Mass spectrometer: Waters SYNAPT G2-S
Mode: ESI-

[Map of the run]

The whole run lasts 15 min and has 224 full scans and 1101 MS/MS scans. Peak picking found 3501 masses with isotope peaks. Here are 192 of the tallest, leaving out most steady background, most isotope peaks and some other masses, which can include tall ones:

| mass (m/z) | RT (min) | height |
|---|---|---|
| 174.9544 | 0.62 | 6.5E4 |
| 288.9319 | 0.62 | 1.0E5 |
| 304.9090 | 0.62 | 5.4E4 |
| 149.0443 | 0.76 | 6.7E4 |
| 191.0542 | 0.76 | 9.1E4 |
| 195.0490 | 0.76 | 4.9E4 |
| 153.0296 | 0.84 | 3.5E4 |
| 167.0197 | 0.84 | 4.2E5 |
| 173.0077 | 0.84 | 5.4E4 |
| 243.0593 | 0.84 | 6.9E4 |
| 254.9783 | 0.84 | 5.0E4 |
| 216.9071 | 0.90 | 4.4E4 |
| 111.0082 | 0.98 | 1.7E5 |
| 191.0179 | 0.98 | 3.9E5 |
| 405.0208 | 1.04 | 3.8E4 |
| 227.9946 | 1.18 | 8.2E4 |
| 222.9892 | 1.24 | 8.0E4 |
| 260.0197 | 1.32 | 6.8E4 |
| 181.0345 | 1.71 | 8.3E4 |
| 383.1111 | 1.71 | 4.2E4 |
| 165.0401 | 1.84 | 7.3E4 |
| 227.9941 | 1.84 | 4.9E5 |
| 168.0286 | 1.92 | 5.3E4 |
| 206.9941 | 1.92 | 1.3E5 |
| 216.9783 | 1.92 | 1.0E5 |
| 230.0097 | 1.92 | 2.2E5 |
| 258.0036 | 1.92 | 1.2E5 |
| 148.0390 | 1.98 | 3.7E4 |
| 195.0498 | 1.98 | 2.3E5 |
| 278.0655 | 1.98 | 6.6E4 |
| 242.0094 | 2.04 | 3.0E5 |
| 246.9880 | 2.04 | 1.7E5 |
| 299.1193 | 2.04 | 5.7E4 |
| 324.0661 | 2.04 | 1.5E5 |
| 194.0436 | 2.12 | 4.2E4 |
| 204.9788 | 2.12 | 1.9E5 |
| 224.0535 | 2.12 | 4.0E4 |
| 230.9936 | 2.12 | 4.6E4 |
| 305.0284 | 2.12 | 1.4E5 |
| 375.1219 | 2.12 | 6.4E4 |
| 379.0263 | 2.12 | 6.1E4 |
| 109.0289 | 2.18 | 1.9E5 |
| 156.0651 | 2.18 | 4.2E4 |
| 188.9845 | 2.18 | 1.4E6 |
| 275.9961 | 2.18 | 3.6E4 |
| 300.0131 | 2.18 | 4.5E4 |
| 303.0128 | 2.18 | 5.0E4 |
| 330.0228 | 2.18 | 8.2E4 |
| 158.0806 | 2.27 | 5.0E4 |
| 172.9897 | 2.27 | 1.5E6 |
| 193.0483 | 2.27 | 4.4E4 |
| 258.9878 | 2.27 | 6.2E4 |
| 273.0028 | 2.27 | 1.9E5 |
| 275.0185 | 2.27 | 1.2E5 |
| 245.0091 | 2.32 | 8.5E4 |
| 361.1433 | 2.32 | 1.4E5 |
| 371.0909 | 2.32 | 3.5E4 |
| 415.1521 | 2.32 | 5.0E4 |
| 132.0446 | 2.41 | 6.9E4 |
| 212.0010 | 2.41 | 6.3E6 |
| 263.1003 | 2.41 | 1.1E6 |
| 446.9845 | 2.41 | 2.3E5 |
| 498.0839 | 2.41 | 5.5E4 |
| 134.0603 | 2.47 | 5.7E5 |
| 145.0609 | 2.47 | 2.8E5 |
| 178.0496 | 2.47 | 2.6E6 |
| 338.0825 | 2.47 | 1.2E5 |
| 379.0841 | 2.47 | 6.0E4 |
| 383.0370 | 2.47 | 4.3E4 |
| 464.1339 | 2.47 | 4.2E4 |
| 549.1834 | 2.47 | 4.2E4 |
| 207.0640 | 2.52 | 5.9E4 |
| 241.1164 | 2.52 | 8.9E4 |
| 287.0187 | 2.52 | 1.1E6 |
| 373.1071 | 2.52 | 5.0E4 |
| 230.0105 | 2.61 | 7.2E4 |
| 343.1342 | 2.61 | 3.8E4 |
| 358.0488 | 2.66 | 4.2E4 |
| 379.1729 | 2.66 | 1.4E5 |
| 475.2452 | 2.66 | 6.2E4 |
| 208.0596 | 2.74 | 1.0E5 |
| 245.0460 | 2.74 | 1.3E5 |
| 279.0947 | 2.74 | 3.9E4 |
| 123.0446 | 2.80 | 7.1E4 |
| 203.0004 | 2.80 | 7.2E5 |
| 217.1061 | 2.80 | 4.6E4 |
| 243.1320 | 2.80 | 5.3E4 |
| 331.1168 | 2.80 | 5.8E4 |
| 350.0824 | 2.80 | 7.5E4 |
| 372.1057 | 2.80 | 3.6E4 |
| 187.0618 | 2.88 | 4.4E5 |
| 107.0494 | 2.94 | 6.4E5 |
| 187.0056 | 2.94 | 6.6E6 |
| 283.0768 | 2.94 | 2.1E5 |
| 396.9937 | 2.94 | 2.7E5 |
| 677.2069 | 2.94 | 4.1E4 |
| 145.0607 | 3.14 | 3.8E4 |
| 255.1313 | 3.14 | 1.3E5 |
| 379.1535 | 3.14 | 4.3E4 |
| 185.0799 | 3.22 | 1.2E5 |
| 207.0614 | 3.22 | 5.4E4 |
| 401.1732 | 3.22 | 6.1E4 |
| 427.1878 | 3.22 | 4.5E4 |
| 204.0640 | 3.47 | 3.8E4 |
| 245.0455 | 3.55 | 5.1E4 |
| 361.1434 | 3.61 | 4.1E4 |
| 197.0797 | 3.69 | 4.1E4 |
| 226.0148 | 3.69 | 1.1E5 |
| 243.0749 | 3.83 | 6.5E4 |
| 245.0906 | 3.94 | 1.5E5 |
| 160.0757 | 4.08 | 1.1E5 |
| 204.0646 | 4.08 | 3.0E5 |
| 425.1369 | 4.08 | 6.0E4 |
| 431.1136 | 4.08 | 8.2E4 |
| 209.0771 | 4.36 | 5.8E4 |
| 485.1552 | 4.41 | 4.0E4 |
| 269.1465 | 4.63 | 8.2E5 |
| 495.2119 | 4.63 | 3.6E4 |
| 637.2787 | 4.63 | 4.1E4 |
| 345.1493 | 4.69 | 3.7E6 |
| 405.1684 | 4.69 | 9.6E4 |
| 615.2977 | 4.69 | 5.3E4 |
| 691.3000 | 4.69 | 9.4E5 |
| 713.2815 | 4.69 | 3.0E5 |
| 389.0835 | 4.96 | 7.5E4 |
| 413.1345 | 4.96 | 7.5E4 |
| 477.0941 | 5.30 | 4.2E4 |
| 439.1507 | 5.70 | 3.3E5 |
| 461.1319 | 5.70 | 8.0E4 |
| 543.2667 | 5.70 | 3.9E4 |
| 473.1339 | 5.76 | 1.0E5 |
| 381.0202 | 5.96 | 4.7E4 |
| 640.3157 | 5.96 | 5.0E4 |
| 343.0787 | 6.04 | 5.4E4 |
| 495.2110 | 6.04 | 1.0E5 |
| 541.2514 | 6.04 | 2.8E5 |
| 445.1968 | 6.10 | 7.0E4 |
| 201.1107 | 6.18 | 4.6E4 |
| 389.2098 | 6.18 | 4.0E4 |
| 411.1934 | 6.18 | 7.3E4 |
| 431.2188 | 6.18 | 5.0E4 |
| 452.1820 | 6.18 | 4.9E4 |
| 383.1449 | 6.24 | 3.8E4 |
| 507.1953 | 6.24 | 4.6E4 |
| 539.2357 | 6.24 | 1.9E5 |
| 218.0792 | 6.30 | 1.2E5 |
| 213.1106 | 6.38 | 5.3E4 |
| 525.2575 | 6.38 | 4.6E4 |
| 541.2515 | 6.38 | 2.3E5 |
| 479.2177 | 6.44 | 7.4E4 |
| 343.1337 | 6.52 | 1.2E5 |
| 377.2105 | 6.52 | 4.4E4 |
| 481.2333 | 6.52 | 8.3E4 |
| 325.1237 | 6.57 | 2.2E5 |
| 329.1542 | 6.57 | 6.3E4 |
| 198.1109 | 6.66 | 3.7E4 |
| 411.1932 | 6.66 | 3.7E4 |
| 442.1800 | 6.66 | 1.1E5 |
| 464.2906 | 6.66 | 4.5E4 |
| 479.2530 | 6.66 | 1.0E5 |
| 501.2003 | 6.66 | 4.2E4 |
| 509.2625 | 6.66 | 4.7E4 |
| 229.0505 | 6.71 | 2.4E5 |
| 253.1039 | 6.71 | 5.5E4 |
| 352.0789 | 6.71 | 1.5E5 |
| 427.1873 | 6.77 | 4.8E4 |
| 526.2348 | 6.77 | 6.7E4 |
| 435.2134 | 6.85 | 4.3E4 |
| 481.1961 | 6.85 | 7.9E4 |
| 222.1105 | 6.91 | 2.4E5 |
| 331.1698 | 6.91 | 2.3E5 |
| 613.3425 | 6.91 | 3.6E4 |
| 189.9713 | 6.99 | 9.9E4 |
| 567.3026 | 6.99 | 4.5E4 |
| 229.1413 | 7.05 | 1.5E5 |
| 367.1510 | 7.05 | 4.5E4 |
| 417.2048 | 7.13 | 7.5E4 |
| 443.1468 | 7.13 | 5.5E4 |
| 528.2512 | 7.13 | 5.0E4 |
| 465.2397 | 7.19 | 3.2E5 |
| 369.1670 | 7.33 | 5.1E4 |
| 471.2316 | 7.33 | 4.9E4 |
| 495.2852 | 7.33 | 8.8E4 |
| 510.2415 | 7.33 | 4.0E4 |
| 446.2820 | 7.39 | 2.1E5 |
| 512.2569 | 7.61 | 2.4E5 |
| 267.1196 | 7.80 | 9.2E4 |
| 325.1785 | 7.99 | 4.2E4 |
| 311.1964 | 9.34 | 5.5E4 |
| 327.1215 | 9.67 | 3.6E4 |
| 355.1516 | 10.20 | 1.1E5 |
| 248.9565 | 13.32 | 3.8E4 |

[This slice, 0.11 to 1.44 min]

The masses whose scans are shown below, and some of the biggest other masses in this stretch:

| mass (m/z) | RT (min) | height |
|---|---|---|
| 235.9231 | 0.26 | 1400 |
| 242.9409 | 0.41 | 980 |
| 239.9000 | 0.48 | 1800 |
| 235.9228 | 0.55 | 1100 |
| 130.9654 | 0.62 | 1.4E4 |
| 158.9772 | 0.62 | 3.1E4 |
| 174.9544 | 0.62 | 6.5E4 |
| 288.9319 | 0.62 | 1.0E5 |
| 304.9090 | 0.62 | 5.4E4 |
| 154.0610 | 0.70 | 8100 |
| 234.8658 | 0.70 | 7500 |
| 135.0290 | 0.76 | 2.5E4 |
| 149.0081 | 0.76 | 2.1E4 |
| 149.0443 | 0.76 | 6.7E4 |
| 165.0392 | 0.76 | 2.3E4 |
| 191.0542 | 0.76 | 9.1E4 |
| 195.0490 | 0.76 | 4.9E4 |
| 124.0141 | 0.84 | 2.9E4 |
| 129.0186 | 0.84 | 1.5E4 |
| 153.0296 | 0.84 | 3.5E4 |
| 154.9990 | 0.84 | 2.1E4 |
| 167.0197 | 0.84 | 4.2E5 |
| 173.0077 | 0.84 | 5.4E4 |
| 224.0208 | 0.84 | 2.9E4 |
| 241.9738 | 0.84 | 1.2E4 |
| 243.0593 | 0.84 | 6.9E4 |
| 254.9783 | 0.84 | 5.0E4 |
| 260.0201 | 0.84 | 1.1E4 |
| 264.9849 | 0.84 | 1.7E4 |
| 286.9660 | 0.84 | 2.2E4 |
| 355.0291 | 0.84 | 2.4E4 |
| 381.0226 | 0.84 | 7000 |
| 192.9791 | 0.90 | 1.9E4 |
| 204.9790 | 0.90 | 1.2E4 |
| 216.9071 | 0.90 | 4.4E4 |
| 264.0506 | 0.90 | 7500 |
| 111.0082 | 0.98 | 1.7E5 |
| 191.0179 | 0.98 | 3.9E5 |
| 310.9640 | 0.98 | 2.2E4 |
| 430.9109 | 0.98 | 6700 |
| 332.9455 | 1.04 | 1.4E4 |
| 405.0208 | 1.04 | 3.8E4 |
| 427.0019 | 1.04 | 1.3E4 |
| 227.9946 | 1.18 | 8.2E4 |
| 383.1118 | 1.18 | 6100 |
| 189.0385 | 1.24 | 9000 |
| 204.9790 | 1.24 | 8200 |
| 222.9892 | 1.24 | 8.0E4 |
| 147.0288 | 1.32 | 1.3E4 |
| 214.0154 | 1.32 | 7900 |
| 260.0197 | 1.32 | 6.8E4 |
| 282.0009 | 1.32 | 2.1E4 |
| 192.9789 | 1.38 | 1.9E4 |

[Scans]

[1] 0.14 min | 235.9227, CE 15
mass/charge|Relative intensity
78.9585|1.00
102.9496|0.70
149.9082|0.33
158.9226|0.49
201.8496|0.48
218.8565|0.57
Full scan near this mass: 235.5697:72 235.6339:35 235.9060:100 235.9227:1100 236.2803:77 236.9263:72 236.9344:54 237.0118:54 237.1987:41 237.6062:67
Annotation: Likely inorganic or metal-containing ion. This scan alone may not settle the call. Confidence 0.78.

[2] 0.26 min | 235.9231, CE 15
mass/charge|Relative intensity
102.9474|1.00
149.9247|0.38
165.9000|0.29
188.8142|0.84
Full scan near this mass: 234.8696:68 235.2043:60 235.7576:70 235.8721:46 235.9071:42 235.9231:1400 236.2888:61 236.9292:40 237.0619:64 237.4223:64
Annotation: Likely inorganic or metal-containing ion. This scan alone may not settle the call. Confidence 0.78.

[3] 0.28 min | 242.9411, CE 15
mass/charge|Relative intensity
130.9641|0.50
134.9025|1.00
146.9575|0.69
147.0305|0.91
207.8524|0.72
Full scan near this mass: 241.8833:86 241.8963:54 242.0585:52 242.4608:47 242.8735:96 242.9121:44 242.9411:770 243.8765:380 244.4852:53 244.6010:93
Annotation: Likely inorganic or metal-containing ion. This scan alone may not settle the call. Confidence 0.78.

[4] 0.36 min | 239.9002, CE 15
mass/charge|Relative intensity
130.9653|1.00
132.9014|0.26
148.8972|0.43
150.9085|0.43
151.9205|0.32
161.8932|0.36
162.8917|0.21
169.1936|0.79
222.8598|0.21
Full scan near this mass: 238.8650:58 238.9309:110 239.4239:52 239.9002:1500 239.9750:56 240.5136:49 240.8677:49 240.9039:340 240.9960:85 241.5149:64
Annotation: Likely inorganic or metal-containing ion. This scan alone may not settle the call. Confidence 0.76.

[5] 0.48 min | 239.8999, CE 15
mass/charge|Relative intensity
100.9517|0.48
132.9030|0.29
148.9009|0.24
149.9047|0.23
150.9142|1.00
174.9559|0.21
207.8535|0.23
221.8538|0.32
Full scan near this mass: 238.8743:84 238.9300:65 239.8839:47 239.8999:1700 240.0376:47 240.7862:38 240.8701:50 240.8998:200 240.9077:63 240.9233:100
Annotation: Likely inorganic or metal-containing ion. This scan alone may not settle the call. Confidence 0.78.

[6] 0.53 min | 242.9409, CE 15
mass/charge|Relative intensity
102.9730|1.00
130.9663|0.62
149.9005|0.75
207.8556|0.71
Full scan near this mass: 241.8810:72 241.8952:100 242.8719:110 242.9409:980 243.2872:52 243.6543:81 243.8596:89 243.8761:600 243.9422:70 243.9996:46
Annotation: Likely inorganic or metal-containing ion. This scan alone may not settle the call. Confidence 0.78.

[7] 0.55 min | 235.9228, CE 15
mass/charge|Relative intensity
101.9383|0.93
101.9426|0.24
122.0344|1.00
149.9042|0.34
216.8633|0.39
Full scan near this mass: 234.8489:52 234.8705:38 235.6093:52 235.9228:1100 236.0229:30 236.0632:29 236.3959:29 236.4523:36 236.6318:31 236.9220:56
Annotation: Likely inorganic or metal-containing ion. This scan alone may not settle the call. Confidence 0.78.

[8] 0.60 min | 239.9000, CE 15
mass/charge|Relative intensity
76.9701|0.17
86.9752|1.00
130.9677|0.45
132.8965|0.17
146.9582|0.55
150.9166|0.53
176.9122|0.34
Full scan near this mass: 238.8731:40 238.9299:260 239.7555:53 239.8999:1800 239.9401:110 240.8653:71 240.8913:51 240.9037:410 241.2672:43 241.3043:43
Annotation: Likely inorganic or metal-containing ion. This scan alone may not settle the call. Confidence 0.78.

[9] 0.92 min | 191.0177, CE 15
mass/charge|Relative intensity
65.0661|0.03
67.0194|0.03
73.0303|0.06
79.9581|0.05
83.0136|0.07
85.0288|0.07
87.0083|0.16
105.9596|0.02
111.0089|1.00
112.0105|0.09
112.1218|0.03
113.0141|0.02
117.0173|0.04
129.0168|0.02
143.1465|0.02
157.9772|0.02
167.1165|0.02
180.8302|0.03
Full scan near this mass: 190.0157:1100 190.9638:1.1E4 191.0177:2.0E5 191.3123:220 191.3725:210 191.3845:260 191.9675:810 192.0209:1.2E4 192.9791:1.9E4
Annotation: Tentatively Citric acid, O=C(O)CC(O)(CC(=O)O)C(=O)O (C6H8O7, [M-H]-). This scan alone may not settle the call. Confidence 0.53.
Possible structures for C6H8O7 [M-H]- (probability):
  Citric acid, O=C(O)CC(O)(CC(=O)O)C(=O)O: 0.53
  2-(dioxiran-3-ylmethyl)-2-hydroxybutanedioic acid, O=C(O)CC(O)(CC1OO1)C(=O)O: 0.07
  2-(1-hydroperoxyethenyl)-2-hydroxybutanedioic acid, C=C(OO)C(O)(CC(=O)O)C(=O)O: 0.03
  other: 0.37
Assigned peaks:
  73.0303 C3H5O2-
  83.0136 C4H3O2-
  85.0288 C4H5O2-
  87.0083 C3H3O3-
  111.0089 C5H3O3-

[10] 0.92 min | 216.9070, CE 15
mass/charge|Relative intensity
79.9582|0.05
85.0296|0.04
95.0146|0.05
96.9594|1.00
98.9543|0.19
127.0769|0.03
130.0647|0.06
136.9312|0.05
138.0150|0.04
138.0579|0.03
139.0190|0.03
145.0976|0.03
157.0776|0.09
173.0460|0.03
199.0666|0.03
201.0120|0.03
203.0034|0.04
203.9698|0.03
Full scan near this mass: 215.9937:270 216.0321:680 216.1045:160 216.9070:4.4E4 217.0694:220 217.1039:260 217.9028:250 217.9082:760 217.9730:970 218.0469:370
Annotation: Likely inorganic or metal-containing ion. Confidence 0.80.

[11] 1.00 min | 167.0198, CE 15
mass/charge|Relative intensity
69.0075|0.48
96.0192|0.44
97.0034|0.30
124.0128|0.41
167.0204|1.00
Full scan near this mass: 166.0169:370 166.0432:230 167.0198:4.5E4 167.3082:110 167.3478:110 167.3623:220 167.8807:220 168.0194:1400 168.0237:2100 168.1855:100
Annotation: The ion is C5H3N4O3-. This scan alone may not settle the call.

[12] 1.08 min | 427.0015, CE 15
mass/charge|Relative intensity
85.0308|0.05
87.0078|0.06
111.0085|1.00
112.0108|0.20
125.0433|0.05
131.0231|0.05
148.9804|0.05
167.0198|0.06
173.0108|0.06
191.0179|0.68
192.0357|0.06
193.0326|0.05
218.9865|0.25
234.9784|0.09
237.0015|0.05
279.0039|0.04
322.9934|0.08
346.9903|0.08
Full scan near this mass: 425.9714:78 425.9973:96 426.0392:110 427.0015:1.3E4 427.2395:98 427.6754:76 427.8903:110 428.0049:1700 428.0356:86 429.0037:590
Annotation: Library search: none. Tentative formulas, best first: C14H11N4O8S2-, score 0.21.

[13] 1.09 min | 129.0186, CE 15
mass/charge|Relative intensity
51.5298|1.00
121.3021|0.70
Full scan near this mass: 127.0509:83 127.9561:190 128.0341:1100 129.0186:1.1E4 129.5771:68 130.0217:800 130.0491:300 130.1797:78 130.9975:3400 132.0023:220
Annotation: The ion is C5H5O4-. This scan alone may not settle the call. Some main peaks are unassigned, so the spectrum may be mixed.

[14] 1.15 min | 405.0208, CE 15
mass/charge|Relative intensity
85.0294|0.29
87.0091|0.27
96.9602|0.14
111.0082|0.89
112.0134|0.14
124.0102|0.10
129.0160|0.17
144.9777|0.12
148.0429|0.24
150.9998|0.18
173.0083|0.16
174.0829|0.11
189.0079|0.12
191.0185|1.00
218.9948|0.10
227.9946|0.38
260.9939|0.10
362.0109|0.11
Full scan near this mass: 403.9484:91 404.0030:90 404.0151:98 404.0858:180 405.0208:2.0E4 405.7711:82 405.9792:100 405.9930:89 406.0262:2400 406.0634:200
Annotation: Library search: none. No confident formula.

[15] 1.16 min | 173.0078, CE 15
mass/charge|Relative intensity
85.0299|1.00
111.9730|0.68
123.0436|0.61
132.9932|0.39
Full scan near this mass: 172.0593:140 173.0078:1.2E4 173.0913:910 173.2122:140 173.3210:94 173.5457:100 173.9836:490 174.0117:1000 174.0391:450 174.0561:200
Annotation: Best ion formula, uncertain: C6H5O6-. Some main peaks are unassigned, so the spectrum may be mixed.

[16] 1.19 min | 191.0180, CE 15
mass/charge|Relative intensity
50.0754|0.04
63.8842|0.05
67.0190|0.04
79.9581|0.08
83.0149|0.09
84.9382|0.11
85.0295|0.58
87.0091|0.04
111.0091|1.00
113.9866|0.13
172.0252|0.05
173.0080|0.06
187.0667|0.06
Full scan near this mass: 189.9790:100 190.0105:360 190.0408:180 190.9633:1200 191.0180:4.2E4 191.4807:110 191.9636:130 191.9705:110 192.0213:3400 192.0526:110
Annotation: [M-H]- of C6H8O7; a weak lead is Citric acid, O=C(O)CC(O)(CC(=O)O)C(=O)O or something close to it. Confidence 0.60.
Possible structures for C6H8O7 [M-H]- (probability):
  Citric acid, O=C(O)CC(O)(CC(=O)O)C(=O)O: 0.39
  other: 0.61
Assigned peaks:
  67.0190 C4H3O-
  83.0149 C4H3O2-
  85.0295 C4H5O2-
  87.0091 C3H3O3-
  111.0091 C5H3O3-
  173.0080 C6H5O6-

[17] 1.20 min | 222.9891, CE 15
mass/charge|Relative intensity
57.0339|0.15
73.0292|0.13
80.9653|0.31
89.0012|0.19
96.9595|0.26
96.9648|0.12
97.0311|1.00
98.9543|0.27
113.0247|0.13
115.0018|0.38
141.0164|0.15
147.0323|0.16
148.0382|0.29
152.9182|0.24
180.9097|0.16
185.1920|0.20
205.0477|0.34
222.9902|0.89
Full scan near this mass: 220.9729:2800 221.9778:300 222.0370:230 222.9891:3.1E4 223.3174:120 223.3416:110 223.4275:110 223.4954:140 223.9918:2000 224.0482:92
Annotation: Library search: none. No confident formula.

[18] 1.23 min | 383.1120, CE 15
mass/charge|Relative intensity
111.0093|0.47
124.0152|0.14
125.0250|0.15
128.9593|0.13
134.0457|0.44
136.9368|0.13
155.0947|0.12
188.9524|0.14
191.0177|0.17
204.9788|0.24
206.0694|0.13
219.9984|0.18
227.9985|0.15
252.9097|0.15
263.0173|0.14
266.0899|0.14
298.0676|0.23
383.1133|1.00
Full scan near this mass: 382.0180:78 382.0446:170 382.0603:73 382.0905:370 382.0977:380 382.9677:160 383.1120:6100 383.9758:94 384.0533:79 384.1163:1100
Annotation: Best ion formula, uncertain: C21H19O7-. This scan alone may not settle the call. Some main peaks are unassigned, so the spectrum may be mixed.

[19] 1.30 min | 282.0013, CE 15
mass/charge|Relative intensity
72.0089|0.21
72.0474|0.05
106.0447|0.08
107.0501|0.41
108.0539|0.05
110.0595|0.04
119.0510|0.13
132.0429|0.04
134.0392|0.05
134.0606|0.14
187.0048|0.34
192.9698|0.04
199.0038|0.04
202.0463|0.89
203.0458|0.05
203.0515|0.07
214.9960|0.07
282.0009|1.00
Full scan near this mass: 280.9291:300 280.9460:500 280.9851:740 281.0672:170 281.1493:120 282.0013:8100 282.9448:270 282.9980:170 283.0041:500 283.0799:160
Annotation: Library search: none. Tentative formulas, best first: C10H8N3O3S2-, score 0.61. Top candidate: [M-H]- of C10H9N3O3S2. Assuming C10H8N3O3S2-: peaks explained: 214.9960 C7H7N2O2S2-, 203.0458 C10H7N2O3-, 202.0463 C10H8N3S-, 134.0606 C8H8NO-, 119.0510 C8H7O-, 107.0501 C7H7O-, 72.0089 C2H2NO2-. Mass differences fit SO3 to 202.0463.

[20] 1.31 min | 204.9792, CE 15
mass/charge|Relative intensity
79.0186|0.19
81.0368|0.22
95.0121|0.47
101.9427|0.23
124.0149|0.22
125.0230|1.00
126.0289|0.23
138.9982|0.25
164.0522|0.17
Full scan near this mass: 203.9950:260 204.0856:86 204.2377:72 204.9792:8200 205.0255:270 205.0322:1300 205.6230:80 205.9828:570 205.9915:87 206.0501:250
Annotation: The ion is C6H5O6S-. This scan alone may not settle the call. Some main peaks are unassigned, so the spectrum may be mixed.

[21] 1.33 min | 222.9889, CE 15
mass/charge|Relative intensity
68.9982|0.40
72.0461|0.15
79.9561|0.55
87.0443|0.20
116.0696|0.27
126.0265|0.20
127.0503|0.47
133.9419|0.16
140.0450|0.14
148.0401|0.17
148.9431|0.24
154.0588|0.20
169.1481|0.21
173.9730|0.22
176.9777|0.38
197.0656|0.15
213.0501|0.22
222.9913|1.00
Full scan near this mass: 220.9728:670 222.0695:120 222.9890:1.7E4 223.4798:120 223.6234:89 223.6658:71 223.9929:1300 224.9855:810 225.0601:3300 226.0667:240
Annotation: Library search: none. No confident formula.

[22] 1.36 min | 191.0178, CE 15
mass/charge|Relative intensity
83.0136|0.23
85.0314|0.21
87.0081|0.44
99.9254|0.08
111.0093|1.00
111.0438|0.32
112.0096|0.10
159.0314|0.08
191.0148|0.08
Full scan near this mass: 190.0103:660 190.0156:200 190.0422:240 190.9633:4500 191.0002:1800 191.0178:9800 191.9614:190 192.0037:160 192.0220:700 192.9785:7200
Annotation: Tentatively Citric acid, O=C(O)CC(O)(CC(=O)O)C(=O)O (C6H8O7, [M-H]-). Confidence 0.67.
Possible structures for C6H8O7 [M-H]- (probability):
  Citric acid, O=C(O)CC(O)(CC(=O)O)C(=O)O: 0.67
  2-(dioxiran-3-ylmethyl)-2-hydroxybutanedioic acid, O=C(O)CC(O)(CC1OO1)C(=O)O: 0.07
  2-[(3R)-3,5,5-trihydroxy-2-oxooxolan-3-yl]acetic acid, O=C(O)CC1(O)CC(O)(O)OC1=O: 0.06
  2-(1-hydroperoxyethenyl)-2-hydroxybutanedioic acid, C=C(OO)C(O)(CC(=O)O)C(=O)O: 0.03
  other: 0.17
Assigned peaks:
  83.0136 C4H3O2-
  87.0081 C3H3O3-
  111.0093 C5H3O3-

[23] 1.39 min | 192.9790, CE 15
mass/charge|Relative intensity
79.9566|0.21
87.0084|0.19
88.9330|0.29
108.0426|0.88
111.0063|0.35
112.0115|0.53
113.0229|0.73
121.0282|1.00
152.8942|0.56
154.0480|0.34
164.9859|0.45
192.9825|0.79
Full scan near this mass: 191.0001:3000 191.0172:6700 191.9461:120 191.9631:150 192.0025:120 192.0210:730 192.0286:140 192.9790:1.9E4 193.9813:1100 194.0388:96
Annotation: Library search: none. No confident formula. Mass differences fit SO3 to 113.0229.

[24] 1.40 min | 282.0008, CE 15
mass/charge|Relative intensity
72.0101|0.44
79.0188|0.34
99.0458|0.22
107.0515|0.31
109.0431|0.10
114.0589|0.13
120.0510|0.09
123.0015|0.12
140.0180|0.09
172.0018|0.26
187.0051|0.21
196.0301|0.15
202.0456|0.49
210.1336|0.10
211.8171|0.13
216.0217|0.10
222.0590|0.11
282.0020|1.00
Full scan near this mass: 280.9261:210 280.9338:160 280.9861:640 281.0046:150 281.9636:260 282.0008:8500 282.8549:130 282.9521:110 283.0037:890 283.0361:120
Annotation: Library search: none. Tentative formulas, best first: C10H8N3O3S2-, score 0.71. Top candidate: [M-H]- of C10H9N3O3S2. Assuming C10H8N3O3S2-: peaks explained: 202.0456 C10H8N3S-, 140.0180 C6H6NOS-, 123.0015 C5H3N2S-, 107.0515 C7H7O-, 79.0188 C5H3O-, 72.0101 C2H2NO2-. Mass differences fit SO3 to 202.0456.

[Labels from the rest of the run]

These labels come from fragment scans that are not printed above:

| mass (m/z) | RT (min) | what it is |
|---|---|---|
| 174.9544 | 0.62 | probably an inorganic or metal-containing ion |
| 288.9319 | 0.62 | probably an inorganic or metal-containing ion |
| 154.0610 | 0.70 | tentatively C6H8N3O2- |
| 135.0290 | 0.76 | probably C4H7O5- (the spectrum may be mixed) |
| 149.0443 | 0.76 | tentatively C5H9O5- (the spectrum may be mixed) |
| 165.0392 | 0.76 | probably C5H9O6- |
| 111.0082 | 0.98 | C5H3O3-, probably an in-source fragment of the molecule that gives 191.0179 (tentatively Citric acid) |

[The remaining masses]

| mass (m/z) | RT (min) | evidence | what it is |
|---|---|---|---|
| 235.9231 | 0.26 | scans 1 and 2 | probably an inorganic or metal-containing ion |
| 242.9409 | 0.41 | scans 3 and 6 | probably an inorganic or metal-containing ion |
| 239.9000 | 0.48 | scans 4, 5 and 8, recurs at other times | probably an inorganic or metal-containing ion (perhaps background, or a peak's tail) |
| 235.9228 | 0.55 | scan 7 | probably an inorganic or metal-containing ion |
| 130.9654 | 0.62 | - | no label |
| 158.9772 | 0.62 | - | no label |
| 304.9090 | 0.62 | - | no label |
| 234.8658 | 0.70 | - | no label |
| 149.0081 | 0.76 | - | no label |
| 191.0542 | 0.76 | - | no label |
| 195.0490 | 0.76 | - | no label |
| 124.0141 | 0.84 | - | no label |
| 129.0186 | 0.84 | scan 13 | probably C5H5O4- (the spectrum may be mixed) |
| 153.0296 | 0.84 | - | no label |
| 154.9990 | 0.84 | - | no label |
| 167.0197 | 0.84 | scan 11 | probably C5H3N4O3- |
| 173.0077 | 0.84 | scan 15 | tentatively C6H5O6- (the spectrum may be mixed) |
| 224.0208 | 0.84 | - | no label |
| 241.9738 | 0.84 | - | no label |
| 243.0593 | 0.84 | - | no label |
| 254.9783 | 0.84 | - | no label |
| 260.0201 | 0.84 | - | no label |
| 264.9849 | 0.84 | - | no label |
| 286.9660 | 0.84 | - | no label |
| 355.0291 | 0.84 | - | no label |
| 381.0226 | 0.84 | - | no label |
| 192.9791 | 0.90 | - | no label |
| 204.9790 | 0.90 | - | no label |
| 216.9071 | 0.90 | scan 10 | probably an inorganic or metal-containing ion |
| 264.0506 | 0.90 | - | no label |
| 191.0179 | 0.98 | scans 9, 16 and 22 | tentatively Citric acid, C6H8O7 [M-H]- |
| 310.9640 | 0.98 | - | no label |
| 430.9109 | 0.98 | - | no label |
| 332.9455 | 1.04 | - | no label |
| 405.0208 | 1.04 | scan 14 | no label |
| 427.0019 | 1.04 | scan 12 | no label |
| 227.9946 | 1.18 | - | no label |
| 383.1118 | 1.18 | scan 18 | tentatively C21H19O7- (the spectrum may be mixed) |
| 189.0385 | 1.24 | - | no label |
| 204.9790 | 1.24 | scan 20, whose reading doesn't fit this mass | no label |
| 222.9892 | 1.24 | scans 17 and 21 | no label |
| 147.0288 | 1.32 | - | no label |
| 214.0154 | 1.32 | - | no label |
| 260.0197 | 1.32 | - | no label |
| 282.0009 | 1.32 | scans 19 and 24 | no label |
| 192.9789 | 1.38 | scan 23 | no label |

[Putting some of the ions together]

- At 0.98 min, 2 masses probably come from one molecule, tentatively Citric acid (C6H8O7): 191.0179 [M-H]- and 111.0082 fragment.